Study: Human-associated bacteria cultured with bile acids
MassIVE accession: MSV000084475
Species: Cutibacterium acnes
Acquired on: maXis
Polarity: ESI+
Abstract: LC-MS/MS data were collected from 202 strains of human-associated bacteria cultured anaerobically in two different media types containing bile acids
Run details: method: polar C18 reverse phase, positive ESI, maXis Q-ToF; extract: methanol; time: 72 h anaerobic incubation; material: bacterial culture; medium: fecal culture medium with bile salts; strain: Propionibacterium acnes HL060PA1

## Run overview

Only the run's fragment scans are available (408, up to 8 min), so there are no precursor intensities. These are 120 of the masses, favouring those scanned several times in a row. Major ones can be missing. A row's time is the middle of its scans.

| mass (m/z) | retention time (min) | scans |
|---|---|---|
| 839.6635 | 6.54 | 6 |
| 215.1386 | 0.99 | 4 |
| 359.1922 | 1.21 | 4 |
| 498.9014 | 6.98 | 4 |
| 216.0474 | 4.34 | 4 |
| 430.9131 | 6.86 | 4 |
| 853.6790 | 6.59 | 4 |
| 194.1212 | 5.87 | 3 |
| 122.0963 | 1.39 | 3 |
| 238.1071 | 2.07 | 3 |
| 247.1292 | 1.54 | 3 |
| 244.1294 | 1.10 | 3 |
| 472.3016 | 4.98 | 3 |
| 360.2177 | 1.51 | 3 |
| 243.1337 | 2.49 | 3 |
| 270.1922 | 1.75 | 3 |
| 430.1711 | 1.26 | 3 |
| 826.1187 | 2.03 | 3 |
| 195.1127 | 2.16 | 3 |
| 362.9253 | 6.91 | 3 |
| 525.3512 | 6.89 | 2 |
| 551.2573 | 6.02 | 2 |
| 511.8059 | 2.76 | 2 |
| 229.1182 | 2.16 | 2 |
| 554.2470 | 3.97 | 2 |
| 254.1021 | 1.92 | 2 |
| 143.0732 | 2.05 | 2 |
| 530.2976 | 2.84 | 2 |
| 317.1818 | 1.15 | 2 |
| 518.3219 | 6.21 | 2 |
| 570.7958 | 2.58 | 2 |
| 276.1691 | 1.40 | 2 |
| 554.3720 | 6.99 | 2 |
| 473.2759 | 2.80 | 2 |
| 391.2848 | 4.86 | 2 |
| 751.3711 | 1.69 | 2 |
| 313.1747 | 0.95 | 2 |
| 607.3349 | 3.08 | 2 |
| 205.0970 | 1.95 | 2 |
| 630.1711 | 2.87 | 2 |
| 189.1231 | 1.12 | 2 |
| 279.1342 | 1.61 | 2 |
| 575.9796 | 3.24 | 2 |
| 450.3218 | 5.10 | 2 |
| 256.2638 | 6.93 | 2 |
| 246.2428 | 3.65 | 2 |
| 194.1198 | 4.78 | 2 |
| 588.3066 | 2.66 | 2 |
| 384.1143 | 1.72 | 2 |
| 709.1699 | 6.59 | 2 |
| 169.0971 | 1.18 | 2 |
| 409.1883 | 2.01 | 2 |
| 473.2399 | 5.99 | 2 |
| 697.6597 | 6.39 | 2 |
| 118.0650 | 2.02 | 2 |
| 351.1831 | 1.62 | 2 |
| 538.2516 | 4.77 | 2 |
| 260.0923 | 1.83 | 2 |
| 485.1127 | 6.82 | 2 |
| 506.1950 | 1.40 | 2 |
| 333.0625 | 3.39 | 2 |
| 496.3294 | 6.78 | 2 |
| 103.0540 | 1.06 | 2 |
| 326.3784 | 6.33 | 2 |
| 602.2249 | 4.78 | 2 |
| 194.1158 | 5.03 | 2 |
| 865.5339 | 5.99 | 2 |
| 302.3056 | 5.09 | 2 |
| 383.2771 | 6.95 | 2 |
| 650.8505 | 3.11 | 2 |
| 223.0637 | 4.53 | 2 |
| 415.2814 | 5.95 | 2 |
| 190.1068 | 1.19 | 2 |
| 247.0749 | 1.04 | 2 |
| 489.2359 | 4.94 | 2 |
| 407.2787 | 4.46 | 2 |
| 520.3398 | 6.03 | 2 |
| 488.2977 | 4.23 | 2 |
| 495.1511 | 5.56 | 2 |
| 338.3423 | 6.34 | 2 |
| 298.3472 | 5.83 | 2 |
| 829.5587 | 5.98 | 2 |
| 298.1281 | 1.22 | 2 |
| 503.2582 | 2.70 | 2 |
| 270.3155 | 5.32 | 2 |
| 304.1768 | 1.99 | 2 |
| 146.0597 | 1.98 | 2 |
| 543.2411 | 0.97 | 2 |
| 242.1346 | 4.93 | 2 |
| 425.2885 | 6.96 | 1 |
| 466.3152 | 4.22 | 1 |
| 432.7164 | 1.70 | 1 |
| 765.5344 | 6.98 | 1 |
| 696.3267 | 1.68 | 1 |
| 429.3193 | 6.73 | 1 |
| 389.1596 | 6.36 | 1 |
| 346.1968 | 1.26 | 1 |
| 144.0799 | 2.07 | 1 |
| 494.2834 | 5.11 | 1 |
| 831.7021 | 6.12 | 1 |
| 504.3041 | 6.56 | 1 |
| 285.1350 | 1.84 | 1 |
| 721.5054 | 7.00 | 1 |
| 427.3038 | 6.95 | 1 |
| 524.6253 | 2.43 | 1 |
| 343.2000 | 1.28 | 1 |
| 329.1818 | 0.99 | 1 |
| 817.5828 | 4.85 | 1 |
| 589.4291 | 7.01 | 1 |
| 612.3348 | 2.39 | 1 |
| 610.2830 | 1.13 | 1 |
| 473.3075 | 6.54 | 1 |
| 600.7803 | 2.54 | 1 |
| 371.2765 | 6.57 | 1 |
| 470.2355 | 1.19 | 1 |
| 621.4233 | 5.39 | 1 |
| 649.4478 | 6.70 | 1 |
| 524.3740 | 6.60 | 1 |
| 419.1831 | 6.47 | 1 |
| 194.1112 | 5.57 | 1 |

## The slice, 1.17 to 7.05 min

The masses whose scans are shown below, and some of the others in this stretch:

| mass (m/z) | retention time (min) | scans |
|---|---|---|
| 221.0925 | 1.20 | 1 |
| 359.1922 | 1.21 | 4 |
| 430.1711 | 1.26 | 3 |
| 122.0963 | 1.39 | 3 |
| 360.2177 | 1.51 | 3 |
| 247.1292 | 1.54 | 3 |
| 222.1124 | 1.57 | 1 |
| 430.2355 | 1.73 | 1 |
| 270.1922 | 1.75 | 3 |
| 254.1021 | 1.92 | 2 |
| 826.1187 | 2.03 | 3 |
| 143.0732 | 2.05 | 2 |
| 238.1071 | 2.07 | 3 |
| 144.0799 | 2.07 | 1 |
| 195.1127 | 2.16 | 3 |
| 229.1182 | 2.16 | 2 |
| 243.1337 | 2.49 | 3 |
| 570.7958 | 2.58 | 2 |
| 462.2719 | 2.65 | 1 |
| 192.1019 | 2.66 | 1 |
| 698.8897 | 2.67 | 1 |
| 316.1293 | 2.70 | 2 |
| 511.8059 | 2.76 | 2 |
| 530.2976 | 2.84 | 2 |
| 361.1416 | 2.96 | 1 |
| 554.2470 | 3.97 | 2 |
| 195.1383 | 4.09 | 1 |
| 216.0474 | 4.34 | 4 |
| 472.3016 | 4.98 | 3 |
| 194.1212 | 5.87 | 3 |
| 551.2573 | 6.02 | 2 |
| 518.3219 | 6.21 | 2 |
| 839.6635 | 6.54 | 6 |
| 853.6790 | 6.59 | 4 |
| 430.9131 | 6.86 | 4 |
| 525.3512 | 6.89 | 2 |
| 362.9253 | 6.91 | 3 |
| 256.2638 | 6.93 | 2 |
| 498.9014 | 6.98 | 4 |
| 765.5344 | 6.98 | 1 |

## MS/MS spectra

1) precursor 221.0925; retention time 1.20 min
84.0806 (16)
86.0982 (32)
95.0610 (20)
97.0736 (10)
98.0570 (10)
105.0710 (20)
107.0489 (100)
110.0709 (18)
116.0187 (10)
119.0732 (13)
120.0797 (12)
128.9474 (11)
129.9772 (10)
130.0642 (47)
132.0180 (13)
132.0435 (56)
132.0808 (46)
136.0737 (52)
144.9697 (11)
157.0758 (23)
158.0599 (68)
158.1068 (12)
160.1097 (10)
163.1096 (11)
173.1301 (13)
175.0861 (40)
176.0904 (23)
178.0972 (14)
Ion C11H13N2O3+, likely [M+H]+ of C11H12N2O3; structure open.
Peak formulas, by exact mass:
m/z 175.0861 C10H11N2O+ (CH2O2 lost)
m/z 158.0599 C10H8NO+ (CH5NO2 lost)
m/z 157.0758 C10H9N2+ (CH2O2 + H2O lost)
m/z 132.0808 C9H10N+ (C2H3NO3 lost)
m/z 132.0435 C8H6NO+ (C3H7NO2 lost)
m/z 130.0642 C9H8N+ (C2H5NO3 lost)
m/z 120.0797 C8H10N+ (C3H3NO3 lost)
m/z 119.0732 C8H9N+•
m/z 107.0489 C7H7O+ (C4H6N2O2 lost)
m/z 105.0710 C8H9+ (C3H4N2O3 lost)
m/z 95.0610 C5H7N2+ (C6H6O3 lost)
m/z 84.0806 C5H10N+ (C6H3NO3 lost)
Ranked candidates for C11H12N2O3 [M+H]+:
2-hydroxy-tryptophan, NC(Cc1c(O)[nH]c2ccccc12)C(=O)O, p=0.08
Oxindolylalanine, NC(CC1C(=O)Nc2ccccc21)C(=O)O, p=0.03
none of these, p=0.89

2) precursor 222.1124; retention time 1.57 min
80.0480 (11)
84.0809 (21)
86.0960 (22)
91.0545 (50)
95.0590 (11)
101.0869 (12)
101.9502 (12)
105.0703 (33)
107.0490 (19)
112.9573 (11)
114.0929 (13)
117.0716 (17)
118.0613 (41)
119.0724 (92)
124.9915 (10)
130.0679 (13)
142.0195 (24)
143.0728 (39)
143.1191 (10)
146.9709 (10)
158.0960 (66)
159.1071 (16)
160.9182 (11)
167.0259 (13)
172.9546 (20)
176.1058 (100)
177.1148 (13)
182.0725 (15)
Ion C12H16NO3+, likely [M+H]+ of C12H15NO3; structure open.
Peak formulas, by exact mass:
m/z 176.1058 C11H14NO+ (CH2O2 lost)
m/z 158.0960 C11H12N+ (CH2O2 + H2O lost)
m/z 143.0728 C10H9N+•
m/z 119.0724 C8H9N+•
m/z 107.0490 C7H7O+ (C5H9NO2 lost)
m/z 105.0703 C8H9+ (C4H7NO3 lost)
m/z 91.0545 C7H7+ (C5H9NO3 lost)
m/z 86.0960 C5H12N+ (C7H4O3 lost)
m/z 84.0809 C5H10N+ (C7H6O3 lost)

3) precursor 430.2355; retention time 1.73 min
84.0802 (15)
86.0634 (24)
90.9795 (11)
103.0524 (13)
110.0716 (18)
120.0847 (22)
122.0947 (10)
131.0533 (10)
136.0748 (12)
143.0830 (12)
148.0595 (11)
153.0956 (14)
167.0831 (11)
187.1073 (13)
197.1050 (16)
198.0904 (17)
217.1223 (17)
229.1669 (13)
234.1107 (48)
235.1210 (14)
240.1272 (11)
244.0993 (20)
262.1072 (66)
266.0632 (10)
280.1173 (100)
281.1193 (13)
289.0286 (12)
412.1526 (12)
Small ions: 84.0802 C5H10N+.

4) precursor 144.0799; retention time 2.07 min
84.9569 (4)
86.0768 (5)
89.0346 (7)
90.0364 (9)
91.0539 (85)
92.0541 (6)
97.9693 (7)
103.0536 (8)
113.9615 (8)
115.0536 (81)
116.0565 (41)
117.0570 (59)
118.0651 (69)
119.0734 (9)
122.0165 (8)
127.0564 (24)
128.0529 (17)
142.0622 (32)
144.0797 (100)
Composition C10H10N+; not identified further.
Peak formulas, by exact mass:
m/z 144.0797 C10H10N+ precursor
m/z 119.0734 C8H9N+•
m/z 118.0651 C8H8N+ (C2H2 lost)
m/z 117.0570 C8H7N+•
m/z 115.0536 C9H7+ (CH3N lost)
m/z 103.0536 C8H7+ (C2H3N lost)
m/z 91.0539 C7H7+ (C3H3N lost)

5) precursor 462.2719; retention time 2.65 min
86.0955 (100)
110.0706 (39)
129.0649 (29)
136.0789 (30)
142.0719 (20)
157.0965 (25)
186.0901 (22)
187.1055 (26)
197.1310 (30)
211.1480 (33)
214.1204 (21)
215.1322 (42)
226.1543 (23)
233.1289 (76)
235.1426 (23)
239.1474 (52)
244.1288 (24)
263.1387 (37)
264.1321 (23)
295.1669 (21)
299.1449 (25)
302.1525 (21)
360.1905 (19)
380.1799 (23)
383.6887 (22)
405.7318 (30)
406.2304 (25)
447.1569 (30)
Small ions: 110.0706 C5H8N3+, 86.0955 C5H12N+.

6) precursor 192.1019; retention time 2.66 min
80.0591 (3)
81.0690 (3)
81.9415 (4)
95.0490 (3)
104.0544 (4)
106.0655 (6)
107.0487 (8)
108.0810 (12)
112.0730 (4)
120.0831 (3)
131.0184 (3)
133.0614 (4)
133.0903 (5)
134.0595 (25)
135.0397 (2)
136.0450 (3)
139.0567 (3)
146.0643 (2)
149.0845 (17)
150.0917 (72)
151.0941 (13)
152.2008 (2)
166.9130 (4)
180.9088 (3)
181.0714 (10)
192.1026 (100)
Composition C11H14NO2+; not identified further.
Peak formulas, by exact mass:
m/z 192.1026 C11H14NO2+ precursor
m/z 150.0917 C9H12NO+ (C2H2O lost)
m/z 149.0845 C9H11NO+•
m/z 134.0595 C8H8NO+ (C3H6O lost)
m/z 108.0810 C7H10N+ (C4H4O2 lost)
m/z 107.0487 C7H7O+ (C4H7NO lost)
m/z 106.0655 C7H8N+ (C4H6O2 lost)
m/z 95.0490 C6H7O+ (C5H7NO lost)
m/z 81.0690 C6H9+ (C5H5NO2 lost)

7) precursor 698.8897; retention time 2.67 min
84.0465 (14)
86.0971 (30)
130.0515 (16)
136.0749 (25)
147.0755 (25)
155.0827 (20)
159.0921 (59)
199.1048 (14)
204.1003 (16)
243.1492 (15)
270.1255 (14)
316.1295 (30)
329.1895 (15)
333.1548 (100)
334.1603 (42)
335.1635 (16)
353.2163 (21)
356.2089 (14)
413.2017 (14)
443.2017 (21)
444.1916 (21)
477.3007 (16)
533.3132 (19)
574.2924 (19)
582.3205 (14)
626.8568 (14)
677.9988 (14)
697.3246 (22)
Small ions: 147.0755 C5H11N2O3+, 86.0971 C5H12N+.

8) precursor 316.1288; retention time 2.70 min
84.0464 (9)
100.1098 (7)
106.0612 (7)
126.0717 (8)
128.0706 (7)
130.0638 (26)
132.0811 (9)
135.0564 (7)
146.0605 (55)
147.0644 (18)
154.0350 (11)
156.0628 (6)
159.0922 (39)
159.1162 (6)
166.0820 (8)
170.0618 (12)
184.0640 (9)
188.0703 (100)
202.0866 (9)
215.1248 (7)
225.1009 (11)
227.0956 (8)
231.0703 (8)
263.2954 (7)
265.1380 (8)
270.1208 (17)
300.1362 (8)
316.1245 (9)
Ion C16H18N3O4+, likely [M+H]+ of C16H17N3O4; structure open.
Peak formulas, by exact mass:
m/z 225.1009 C14H13N2O+ (C2H5NO3 lost)
m/z 202.0866 C12H12NO2+ (C4H6N2O2 lost)
m/z 188.0703 C11H10NO2+ (C5H8N2O2 lost)
m/z 166.0820 C4H12N3O4+ (C12H6 lost)
m/z 159.1162 C12H15+ (C4H3N3O4 lost)
m/z 159.0922 C10H11N2+ (C6H7NO4 lost)
m/z 146.0605 C9H8NO+ (C7H10N2O3 lost)
m/z 132.0811 C9H10N+ (C7H8N2O4 lost)
m/z 128.0706 C6H10NO2+ (C10H8N2O2 lost)
Ranked candidates:
PyroGlu-Trp, O=C1CCC(C(=O)NC(Cc2c[nH]c3ccccc23)C(=O)O)N1 as [M+H]+, p=0.45
Golotimod, NC(CCC(=O)NC(Cc1c[nH]c2ccccc12)C(=O)O)C(=O)O as [M+H-H2O]+, p=0.06
none of these, p=0.49

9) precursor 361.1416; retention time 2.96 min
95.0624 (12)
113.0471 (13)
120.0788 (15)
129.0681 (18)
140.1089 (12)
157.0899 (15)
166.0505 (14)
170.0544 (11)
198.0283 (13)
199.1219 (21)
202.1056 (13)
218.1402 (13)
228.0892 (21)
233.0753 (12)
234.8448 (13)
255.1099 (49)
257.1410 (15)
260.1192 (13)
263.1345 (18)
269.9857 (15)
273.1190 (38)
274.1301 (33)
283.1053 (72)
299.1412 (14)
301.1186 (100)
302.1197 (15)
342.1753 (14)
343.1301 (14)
Best ion formula, uncertain: C18H21N2O6+. A better scan would help confirm this.
Peak formulas, by exact mass:
m/z 343.1301 C18H19N2O5+ (H2O lost)
m/z 301.1186 C16H17N2O4+ (C2H4O2 lost)
m/z 283.1053 C13H17NO6+•
m/z 257.1410 C16H19NO2+•
m/z 255.1099 C12H17NO5+•
m/z 233.0753 C8H13N2O6+ (C10H8 lost)
m/z 228.0892 C13H12N2O2+•
m/z 218.1402 C13H18N2O+•
m/z 199.1219 C13H15N2+ (C5H6O6 lost)
m/z 198.0283 C7H6N2O5+•
m/z 166.0505 C8H8NO3+ (C10H13NO3 lost)

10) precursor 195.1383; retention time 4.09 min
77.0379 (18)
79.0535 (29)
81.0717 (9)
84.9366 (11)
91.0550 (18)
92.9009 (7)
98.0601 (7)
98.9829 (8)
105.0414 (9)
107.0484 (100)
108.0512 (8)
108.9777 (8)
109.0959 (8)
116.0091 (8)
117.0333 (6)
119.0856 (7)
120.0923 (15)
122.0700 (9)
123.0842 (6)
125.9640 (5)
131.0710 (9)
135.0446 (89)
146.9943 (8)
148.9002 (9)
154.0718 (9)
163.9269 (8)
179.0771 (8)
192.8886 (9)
Ion C12H19O2+, likely [M+H]+ of C12H18O2; structure open.
Peak formulas, by exact mass:
m/z 120.0923 C9H12+•
m/z 119.0856 C9H11+ (C3H8O2 lost)
m/z 107.0484 C7H7O+ (C5H12O lost)
m/z 91.0550 C7H7+ (C5H12O2 lost)
m/z 79.0535 C6H7+ (C6H12O2 lost)
m/z 77.0379 C6H5+ (C6H14O2 lost)

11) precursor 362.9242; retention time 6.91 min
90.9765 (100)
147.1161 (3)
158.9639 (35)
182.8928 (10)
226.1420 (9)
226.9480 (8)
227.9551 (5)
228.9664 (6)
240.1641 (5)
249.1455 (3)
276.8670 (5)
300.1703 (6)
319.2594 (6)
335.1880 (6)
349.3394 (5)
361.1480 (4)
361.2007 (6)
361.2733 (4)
Likely salt cluster ion.

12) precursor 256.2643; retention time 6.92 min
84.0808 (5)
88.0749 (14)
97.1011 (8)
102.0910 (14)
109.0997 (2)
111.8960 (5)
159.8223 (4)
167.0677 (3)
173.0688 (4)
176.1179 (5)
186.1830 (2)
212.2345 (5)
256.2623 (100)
Ion C16H34NO+, likely [M+H]+ of C16H33NO; structure open.
Peak formulas, by exact mass:
m/z 256.2623 C16H34NO+ precursor
m/z 102.0910 C5H12NO+ (C11H22 lost)
m/z 97.1011 C7H13+ (C9H21NO lost)
m/z 88.0749 C4H10NO+ (C12H24 lost)
m/z 84.0808 C5H10N+ (C11H24O lost)
Ranked candidates for C16H33NO [M+H]+:
Palmitamide, CCCCCCCCCCCCCCCC(N)=O, p=0.09
3-[4-(2-ethylhexyl)piperidin-1-yl]propan-1-ol, CCCCC(CC)CC1CCN(CCCO)CC1, p=0.03
N-methylpentadecanamide, CCCCCCCCCCCCCCC(=O)NC, p=0.03
none of these, p=0.85

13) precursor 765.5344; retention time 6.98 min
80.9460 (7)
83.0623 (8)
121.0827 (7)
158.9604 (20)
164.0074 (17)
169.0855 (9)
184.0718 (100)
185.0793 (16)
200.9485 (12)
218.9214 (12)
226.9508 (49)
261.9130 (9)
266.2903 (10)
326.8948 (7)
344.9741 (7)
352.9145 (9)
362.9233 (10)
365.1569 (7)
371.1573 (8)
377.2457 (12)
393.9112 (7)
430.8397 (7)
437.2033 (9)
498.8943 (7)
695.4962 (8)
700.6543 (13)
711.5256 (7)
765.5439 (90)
Best ion formula, uncertain: C39H78N2O10P+. A better scan would help confirm this.

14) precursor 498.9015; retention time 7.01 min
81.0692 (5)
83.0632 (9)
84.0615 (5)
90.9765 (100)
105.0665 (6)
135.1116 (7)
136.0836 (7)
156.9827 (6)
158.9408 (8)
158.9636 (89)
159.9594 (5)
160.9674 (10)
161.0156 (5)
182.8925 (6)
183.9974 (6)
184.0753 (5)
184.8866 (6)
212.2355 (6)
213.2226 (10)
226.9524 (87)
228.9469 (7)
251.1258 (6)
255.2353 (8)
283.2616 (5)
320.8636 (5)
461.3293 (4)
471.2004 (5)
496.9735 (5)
Likely salt cluster ion.

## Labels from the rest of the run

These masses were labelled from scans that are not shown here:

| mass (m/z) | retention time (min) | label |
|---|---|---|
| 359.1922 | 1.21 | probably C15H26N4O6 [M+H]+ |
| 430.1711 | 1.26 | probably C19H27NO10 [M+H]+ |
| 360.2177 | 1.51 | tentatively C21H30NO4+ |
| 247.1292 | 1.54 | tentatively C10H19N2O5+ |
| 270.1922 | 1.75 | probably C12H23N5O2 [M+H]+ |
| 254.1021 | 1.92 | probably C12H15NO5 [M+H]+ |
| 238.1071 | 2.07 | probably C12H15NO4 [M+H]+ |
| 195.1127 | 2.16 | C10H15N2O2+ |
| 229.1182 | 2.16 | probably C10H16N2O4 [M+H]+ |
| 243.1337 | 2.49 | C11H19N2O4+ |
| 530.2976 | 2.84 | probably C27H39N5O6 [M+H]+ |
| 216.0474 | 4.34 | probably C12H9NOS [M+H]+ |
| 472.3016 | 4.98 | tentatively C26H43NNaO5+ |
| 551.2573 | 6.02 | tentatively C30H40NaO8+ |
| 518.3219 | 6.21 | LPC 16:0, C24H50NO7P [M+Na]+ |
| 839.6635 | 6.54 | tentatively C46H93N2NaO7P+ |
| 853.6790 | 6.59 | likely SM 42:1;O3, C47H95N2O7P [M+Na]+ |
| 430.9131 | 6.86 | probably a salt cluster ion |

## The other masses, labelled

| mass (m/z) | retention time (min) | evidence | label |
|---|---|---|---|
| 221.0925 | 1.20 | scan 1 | probably C11H12N2O3 [M+H]+ |
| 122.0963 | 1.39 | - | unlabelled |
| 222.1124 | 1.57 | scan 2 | probably C12H15NO3 [M+H]+ |
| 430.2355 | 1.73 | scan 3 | unlabelled |
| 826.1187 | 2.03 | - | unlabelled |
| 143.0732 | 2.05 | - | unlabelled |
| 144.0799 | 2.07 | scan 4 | C10H10N+ |
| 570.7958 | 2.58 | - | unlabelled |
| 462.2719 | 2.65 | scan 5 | unlabelled |
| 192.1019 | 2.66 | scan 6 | C11H14NO2+ |
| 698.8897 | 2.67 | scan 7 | unlabelled |
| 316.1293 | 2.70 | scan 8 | probably C16H17N3O4 [M+H]+ |
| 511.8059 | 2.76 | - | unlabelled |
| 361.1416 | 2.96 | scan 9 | tentatively C18H21N2O6+ |
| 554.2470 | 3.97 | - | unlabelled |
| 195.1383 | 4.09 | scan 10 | probably C12H18O2 [M+H]+ |
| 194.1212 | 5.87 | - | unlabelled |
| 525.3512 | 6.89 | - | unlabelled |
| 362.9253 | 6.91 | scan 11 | probably a salt cluster ion |
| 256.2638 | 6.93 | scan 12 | probably C16H33NO [M+H]+ |
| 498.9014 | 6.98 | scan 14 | probably a salt cluster ion |
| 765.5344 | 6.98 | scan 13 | tentatively C39H78N2O10P+ |